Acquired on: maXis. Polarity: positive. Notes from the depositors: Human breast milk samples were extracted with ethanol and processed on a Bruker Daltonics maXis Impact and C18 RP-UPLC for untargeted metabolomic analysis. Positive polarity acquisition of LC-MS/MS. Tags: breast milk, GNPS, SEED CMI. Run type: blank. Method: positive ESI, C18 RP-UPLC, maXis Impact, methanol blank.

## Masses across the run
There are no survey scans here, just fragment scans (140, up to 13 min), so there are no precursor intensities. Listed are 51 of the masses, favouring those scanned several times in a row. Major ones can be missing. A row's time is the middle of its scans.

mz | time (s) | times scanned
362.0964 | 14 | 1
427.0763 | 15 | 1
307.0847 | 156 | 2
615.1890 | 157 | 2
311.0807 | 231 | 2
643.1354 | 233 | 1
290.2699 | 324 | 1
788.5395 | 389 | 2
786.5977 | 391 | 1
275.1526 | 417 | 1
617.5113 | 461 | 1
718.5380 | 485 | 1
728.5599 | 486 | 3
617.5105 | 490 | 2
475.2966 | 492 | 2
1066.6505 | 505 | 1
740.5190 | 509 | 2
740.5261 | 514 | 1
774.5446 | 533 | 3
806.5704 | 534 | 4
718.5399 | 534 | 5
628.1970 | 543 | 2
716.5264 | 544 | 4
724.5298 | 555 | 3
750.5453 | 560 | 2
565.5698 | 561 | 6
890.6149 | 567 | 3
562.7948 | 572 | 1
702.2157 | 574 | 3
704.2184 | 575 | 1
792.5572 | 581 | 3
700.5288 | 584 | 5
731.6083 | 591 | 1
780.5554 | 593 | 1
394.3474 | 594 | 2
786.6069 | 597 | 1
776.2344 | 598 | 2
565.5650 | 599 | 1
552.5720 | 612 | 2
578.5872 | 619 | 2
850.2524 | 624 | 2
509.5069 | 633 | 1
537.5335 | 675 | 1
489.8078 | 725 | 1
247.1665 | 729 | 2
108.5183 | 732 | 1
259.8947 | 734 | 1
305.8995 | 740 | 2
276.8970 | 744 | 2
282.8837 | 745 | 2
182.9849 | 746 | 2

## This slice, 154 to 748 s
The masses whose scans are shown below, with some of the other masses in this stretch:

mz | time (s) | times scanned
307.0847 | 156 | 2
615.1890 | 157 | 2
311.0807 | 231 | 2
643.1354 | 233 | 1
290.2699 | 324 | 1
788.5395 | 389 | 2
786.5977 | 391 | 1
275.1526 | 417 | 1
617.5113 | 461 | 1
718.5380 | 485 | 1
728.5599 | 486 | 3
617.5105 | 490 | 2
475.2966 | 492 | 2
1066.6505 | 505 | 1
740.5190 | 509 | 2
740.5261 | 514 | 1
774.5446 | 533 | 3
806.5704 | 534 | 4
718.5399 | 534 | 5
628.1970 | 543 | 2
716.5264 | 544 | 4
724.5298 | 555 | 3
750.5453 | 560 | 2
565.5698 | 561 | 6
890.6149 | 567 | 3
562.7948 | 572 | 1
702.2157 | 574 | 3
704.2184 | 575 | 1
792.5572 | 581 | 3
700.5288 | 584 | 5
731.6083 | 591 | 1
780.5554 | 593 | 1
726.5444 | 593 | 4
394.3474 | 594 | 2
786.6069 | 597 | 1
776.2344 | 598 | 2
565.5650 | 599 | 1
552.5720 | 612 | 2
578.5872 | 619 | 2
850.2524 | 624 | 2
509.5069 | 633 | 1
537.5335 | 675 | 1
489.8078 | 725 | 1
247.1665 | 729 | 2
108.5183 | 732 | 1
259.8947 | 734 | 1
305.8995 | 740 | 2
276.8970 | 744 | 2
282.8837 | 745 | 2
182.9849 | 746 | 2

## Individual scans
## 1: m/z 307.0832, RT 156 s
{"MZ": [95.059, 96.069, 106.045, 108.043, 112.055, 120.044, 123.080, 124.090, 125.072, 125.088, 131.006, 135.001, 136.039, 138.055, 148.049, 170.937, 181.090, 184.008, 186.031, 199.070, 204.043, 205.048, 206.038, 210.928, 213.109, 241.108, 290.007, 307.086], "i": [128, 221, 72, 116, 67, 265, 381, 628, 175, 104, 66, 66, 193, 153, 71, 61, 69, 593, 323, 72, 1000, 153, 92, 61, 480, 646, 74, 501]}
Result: Ion C13H15N4O3S+, likely [M+H]+ of C13H14N4O3S; structure open. Confidence 0.77.
Peaks:
m/z 108.043 C4H4N4+•
m/z 120.044 C7H6NO+
m/z 123.080 C8H11O+
m/z 136.039 C7H6NO2+
m/z 138.055 C7H8NO2+
m/z 186.031 C11H6O3+•
m/z 206.038 C9H8N3OS+
m/z 241.108 C13H13N4O+
m/z 307.086 C13H15N4O3S+ (precursor)
Possible structures for C13H14N4O3S [M+H]+ (probability):
Cc1cc(C)nc(NS(=O)(=O)c2ccc(NC=O)cc2)n1: 5%
formylsulfamethin, Cc1cc(NS(=O)(=O)c2ccc(NC=O)cc2)nc(C)n1: 5%
C=Nc1ccc(S(=O)(=O)Nc2nc(C)cc(C)n2)cc1O (in silico): 3%
other: 87%

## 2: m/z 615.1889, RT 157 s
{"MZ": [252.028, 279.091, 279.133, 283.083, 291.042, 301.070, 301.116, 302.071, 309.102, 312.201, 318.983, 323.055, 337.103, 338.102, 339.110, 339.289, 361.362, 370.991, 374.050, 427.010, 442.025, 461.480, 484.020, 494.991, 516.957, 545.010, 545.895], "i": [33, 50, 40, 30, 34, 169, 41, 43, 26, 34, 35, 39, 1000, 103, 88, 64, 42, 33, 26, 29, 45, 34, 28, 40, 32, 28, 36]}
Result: Not annotated.

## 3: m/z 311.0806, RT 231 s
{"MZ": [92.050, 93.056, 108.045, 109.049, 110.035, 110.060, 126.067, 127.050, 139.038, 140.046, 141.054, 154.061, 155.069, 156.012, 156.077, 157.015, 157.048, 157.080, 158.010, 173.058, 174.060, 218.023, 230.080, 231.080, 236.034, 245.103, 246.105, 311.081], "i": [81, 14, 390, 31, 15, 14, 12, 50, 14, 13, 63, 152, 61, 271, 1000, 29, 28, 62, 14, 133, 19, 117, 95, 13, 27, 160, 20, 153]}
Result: Likely Sulfadimethoxine, COc1cc(NS(=O)(=O)c2ccc(N)cc2)nc(OC)n1 (C12H14N4O4S, [M+H]+). Confidence 0.79. Class: Benzene and substituted derivatives.
Peaks:
m/z 92.050 C6H6N+ (*c1ccc(N)cc1)
m/z 108.045 C6H6NO+
m/z 127.050 C5H7N2O2+
m/z 141.054 C7H9O3+
m/z 154.061 C6H8N3O2+ (*Nc1cc(OC)nc(OC)n1)
m/z 156.012 C6H6NO2S+ (*S(=O)(=O)c1ccc(N)cc1)
m/z 156.077 C6H10N3O2+ (*Nc1cc(OC)nc(OC)n1)
m/z 173.058 C9H7N3O+•
m/z 218.023 C6H8N3O4S+ (*S(=O)(=O)Nc1cc(OC)nc(OC)n1)
m/z 245.103 C12H13N4O2+
m/z 311.081 C12H15N4O4S+ (precursor)
Possible structures for C12H14N4O4S [M+H]+ (probability):
Sulfadimethoxine, COc1cc(NS(=O)(=O)c2ccc(N)cc2)nc(OC)n1: 79%
sulphamoprine, COc1cc(OC)nc(NS(=O)(=O)c2ccc(N)cc2)n1: 9%
Sulfadoxine, COc1ncnc(NS(=O)(=O)c2ccc(N)cc2)c1OC: 5%
other: 7%

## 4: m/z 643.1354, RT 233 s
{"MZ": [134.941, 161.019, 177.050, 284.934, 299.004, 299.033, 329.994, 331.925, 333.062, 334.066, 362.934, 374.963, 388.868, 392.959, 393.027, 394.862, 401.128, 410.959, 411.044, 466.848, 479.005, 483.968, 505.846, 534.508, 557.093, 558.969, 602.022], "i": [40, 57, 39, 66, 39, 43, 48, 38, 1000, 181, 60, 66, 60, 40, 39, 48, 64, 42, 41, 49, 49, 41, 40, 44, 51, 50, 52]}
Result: Appears at about the same time as scan 3, and the two masses fit one molecule, C12H14N4O4S, as [M+H]+ there and [2M+Na]+ here. The ion is then C24H28N8NaO8S2+.
Peaks:
m/z 479.005 C14H12N6NaO8S2+
m/z 557.093 C23H21N6O7S2+

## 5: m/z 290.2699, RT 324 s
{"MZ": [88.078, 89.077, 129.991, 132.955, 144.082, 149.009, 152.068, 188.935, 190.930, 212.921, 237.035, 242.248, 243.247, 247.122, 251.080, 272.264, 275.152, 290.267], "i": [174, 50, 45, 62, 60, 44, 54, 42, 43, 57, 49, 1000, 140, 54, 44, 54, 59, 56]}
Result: The ion is C16H36NO3+. This scan alone may not settle the call. Confidence 0.92.
Peaks:
m/z 242.248 C15H32NO+
m/z 290.267 C16H36NO3+ (precursor)

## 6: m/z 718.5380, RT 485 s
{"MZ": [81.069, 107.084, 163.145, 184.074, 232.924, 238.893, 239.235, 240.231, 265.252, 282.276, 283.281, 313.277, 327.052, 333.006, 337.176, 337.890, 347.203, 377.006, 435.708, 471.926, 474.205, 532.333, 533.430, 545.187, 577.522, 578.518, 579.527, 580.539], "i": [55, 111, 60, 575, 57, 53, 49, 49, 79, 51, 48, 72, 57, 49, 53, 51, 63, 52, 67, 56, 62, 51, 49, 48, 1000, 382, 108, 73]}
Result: The ion is C39H77NO8P+. Confidence 0.98. Class: Glycerophospholipids. This scan alone may not settle the call.
Peaks:
m/z 81.069 C6H9+
m/z 240.231 C15H30NO+
m/z 265.252 C18H33O+
m/z 337.176 C15H30O6P+
m/z 533.430 C30H62O5P+
m/z 577.522 C37H69O4+

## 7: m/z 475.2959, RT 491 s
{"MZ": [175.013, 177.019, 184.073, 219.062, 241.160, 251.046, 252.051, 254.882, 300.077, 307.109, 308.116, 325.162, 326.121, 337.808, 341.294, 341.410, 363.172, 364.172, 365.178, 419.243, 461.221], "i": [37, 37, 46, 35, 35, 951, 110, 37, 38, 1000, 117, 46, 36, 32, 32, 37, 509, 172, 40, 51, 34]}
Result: Ion C28H44O4P+, likely [M+H]+ of C28H43O4P; structure open. Confidence 0.88. Class: Organic phosphoric acids and derivatives.
Peaks:
m/z 251.046 C12H12O4P+
m/z 307.109 C16H20O4P+
m/z 308.116 C16H21O4P+•
m/z 363.172 C20H28O4P+

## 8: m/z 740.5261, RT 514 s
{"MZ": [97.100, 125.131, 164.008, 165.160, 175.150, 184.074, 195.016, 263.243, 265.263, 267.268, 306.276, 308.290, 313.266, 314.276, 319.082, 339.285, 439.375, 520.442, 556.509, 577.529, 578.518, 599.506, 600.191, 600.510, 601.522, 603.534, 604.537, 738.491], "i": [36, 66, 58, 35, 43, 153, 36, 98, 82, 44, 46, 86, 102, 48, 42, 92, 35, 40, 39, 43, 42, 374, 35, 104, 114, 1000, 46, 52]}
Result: Ion formula probably C41H75NO8P+. Confidence 0.84. Class: Glycerophospholipids.
Peaks:
m/z 184.074 C5H15NO4P+
m/z 267.268 C18H35O+
m/z 599.506 C39H67O4+
m/z 601.522 C39H69O4+
m/z 603.534 C39H71O4+

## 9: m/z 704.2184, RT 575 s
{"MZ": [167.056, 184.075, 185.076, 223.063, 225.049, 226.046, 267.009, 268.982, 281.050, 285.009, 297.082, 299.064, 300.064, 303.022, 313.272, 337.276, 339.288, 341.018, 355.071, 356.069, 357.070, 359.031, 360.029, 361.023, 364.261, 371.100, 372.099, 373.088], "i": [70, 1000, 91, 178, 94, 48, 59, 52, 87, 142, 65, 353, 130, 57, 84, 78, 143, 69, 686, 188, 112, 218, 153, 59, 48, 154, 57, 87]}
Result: Reads as siloxane background ion. Confidence 0.95.

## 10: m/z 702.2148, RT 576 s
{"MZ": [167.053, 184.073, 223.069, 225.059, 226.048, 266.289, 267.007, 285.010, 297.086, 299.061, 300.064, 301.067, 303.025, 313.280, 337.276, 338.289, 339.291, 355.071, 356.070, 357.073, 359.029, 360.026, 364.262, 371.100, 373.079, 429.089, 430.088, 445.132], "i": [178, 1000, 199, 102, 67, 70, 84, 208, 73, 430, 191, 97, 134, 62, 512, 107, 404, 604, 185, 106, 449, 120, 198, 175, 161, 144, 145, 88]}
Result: Reads as siloxane background ion. Confidence 0.95.

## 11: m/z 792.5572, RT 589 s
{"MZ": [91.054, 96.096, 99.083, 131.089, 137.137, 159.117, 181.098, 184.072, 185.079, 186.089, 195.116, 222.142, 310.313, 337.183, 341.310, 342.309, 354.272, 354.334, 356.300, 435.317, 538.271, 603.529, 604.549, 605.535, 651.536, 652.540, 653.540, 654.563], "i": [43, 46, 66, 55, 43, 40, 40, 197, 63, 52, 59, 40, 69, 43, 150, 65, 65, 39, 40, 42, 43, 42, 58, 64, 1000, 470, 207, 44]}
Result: Ion formula probably C45H79NO8P+. Confidence 0.74. Class: Glycerophospholipids.
Peaks:
m/z 91.054 C7H7+
m/z 184.072 C5H15NO4P+
m/z 186.089 C5H17NO4P+
m/z 195.116 C15H15+
m/z 651.536 C43H71O4+

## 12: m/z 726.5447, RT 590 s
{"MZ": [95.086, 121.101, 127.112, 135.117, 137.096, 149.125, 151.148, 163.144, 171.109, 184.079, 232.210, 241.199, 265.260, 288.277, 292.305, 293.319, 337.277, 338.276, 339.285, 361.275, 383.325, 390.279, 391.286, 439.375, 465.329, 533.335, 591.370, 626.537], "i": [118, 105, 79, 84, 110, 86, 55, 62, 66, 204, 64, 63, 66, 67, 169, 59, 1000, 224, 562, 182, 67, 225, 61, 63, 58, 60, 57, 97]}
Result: Ion C41H77NO7P+, likely [M+H]+ of C41H76NO7P; structure open. Confidence 0.89. Class: Glycerophospholipids.
Peaks:
m/z 95.086 C7H11+
m/z 121.101 C9H13+
m/z 127.112 C8H15O+
m/z 135.117 C10H15+
m/z 137.096 C9H13O+
m/z 151.148 C11H19+
m/z 293.319 C21H41+
m/z 337.277 C24H35N+•
m/z 361.275 C23H37O3+
m/z 390.279 C27H36NO+
m/z 391.286 C24H39O4+

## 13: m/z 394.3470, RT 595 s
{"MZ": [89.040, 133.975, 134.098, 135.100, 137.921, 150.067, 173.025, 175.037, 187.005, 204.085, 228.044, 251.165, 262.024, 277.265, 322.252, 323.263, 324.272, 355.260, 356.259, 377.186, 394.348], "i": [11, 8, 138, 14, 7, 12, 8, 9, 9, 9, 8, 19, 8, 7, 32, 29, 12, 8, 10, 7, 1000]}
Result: The ion is C28H44N+. This scan alone may not settle the call.

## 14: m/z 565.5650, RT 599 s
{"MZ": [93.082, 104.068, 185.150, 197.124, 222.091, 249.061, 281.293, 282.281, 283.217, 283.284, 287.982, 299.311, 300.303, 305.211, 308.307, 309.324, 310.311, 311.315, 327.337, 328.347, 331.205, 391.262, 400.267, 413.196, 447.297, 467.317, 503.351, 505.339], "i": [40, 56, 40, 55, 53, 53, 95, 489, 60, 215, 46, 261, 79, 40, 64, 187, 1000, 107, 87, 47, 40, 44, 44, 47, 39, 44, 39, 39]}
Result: The ion is C36H73N2O2+. This scan alone may not settle the call.

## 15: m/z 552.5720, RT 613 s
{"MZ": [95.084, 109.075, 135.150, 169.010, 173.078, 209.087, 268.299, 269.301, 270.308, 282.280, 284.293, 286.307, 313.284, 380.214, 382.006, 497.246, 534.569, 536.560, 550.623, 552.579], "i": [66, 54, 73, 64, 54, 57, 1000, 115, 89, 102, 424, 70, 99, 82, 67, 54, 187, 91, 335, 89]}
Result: Ion C36H74NO2+, likely [M+H]+ of C36H73NO2; structure open. This scan alone may not settle the call. Confidence 0.91.
Peaks:
m/z 268.299 C18H38N+
m/z 282.280 C18H36NO+
m/z 284.293 C18H38NO+
Possible structures for C36H73NO2 [M+H]+ (probability):
N-[(2S,3R)-3-hydroxyoctadecan-2-yl]octadecanamide, CCCCCCCCCCCCCCCCCC(=O)NC(C)C(O)CCCCCCCCCCCCCCC: 23%
N-(12-hydroxyoctadecyl)octadecanamide, CCCCCCCCCCCCCCCCCC(=O)NCCCCCCCCCCCC(O)CCCCCC: 6%
other: 71%

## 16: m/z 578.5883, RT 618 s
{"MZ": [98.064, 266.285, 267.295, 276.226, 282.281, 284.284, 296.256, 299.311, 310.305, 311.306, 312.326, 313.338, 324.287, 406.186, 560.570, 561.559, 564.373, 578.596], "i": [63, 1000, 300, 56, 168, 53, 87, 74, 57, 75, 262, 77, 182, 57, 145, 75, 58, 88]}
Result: Ion C38H76NO2+, likely [M+H-H2O]+ of C38H77NO3; structure open. Confidence 0.71.
Peaks:
m/z 266.285 C18H36N+
m/z 312.326 C20H42NO+
m/z 561.559 C38H73O2+

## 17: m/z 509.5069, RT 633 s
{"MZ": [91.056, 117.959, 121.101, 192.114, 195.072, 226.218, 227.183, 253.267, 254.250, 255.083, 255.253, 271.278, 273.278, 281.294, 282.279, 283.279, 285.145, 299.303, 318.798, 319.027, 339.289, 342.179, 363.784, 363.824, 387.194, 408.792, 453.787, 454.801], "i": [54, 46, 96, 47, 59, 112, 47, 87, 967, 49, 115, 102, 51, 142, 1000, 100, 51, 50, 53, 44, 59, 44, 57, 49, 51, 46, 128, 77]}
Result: Ion formula probably C32H65N2O2+. This scan alone may not settle the call.

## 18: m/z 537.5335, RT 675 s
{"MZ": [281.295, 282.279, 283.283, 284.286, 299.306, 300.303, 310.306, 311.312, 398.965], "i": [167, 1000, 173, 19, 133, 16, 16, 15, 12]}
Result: Tentatively N-[2-(hexadecanoylamino)ethyl]hexadecanamide, CCCCCCCCCCCCCCCC(=O)NCCNC(=O)CCCCCCCCCCCCCCC or a related isomer (C34H68N2O2, [M+H]+). Confidence 0.68. Class: Fatty Acyls.
Peaks:
m/z 281.295 C18H37N2+
m/z 282.279 C18H36NO+
m/z 299.306 C18H39N2O+

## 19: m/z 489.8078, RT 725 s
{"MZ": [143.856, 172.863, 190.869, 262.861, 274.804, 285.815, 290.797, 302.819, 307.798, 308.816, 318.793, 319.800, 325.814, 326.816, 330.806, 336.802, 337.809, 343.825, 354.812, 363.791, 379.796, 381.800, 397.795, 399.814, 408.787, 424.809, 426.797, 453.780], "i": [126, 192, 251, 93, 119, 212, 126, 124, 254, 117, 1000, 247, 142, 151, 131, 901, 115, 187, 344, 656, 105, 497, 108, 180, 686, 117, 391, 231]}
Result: Reads as inorganic or metal-containing ion. Confidence 0.80.

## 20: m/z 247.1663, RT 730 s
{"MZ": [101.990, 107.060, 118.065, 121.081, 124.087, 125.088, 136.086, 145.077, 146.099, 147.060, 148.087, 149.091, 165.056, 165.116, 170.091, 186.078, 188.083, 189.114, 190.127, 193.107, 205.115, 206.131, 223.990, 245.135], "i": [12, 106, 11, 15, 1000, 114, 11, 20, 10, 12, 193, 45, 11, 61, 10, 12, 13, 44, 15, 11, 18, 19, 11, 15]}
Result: Ion formula probably C12H19N6+. Confidence 0.74.
Peaks:
m/z 107.060 C6H7N2+
m/z 124.087 C6H10N3+
m/z 148.087 C8H10N3+
m/z 189.114 C10H13N4+

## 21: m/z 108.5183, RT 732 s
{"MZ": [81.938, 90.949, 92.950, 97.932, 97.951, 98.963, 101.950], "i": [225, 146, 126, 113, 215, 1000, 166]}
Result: Reads as inorganic or metal-containing ion. Confidence 0.80.

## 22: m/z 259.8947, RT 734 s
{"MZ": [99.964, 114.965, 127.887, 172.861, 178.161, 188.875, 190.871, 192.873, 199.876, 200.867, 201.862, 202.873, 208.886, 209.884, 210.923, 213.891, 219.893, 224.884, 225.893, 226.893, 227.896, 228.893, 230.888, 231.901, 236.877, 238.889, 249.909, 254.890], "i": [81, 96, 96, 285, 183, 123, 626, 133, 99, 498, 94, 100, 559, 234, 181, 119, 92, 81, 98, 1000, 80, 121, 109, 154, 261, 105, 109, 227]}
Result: Reads as inorganic or metal-containing ion. Confidence 0.80.

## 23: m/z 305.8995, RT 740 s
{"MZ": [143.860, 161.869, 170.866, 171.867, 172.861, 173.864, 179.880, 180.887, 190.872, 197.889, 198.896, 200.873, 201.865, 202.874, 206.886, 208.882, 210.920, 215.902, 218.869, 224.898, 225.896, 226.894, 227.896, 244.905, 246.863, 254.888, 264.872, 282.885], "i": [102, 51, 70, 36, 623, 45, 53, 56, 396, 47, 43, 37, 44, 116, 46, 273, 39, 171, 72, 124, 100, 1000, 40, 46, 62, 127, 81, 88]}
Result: Reads as inorganic or metal-containing ion. Confidence 0.80.

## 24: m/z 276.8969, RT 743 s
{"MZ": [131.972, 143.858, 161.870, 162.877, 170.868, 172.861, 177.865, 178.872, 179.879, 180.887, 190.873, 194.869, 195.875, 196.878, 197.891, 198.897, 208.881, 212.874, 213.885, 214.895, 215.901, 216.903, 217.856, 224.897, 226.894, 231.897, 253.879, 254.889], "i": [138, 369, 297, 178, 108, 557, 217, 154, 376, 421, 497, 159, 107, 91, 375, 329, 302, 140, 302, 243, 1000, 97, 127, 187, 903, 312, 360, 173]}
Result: Reads as inorganic or metal-containing ion. Confidence 0.80.

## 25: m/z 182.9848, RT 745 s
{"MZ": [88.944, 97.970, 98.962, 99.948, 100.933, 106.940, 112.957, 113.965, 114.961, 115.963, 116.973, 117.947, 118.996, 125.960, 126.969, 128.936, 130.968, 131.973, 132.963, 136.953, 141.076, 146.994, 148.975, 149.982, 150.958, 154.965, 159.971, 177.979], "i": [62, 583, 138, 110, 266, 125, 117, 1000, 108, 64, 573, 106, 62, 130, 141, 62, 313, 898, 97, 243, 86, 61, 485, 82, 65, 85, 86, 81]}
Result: Reads as inorganic or metal-containing ion. Confidence 0.80.

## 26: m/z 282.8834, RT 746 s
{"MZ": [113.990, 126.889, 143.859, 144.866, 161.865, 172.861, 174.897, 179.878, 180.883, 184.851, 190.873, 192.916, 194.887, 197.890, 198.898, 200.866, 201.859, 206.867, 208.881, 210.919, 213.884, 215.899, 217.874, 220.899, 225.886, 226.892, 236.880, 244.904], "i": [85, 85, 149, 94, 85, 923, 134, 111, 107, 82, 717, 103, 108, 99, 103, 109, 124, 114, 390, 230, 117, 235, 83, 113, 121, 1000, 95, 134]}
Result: Reads as inorganic or metal-containing ion. Confidence 0.80.

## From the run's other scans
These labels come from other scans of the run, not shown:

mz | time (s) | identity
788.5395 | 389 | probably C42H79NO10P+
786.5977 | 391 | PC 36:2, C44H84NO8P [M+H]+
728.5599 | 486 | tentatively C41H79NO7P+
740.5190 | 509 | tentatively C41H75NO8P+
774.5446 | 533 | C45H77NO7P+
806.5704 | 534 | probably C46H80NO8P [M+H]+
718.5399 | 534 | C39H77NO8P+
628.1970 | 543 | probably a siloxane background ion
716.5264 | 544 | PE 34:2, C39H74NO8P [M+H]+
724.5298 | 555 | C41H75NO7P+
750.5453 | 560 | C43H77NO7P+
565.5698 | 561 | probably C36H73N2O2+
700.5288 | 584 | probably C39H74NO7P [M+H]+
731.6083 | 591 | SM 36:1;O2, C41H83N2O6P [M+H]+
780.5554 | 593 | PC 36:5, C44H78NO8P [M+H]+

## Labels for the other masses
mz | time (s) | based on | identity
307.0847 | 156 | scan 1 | probably C13H14N4O3S [M+H]+
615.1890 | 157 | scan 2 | unknown
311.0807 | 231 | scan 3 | likely Sulfadimethoxine, C12H14N4O4S [M+H]+, often an added standard
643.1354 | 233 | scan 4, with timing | probably [2M+Na]+ of the molecule that gives 311.0807 (likely Sulfadimethoxine), often an added standard
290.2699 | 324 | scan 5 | probably C16H36NO3+
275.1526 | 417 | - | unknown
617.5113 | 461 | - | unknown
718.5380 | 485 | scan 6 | probably C39H77NO8P+
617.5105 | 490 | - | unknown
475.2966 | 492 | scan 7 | probably C28H43O4P [M+H]+
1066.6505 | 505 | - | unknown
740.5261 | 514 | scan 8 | tentatively C41H75NO8P+
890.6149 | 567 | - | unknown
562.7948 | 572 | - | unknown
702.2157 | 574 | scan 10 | probably a siloxane background ion
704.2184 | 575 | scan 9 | probably a siloxane background ion
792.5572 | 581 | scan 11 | tentatively C45H79NO8P+
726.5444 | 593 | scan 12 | probably C41H76NO7P [M+H]+
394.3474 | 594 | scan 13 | probably C28H44N+
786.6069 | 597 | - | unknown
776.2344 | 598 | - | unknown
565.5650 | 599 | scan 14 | probably C36H73N2O2+
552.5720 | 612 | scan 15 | probably C36H73NO2 [M+H]+
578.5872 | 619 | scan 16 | probably C38H77NO3 [M+H-H2O]+
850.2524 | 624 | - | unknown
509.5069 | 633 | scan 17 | tentatively C32H65N2O2+
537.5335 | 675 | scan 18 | tentatively N-[2-(hexadecanoylamino)ethyl]hexadecanamide or an isomer, C34H68N2O2 [M+H]+, usually a lab contaminant
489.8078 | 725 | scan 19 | probably an inorganic or metal-containing ion
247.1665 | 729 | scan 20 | tentatively C12H19N6+
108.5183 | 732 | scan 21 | probably an inorganic or metal-containing ion
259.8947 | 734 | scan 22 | probably an inorganic or metal-containing ion
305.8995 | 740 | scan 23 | probably an inorganic or metal-containing ion
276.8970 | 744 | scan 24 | probably an inorganic or metal-containing ion
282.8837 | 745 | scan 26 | probably an inorganic or metal-containing ion
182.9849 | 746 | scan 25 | probably an inorganic or metal-containing ion

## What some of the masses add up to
- At 231 s, 2 masses probably come from one molecule, likely Sulfadimethoxine (C12H14N4O4S), often an added standard: 311.0807 [M+H]+ and 643.1354 [2M+Na]+.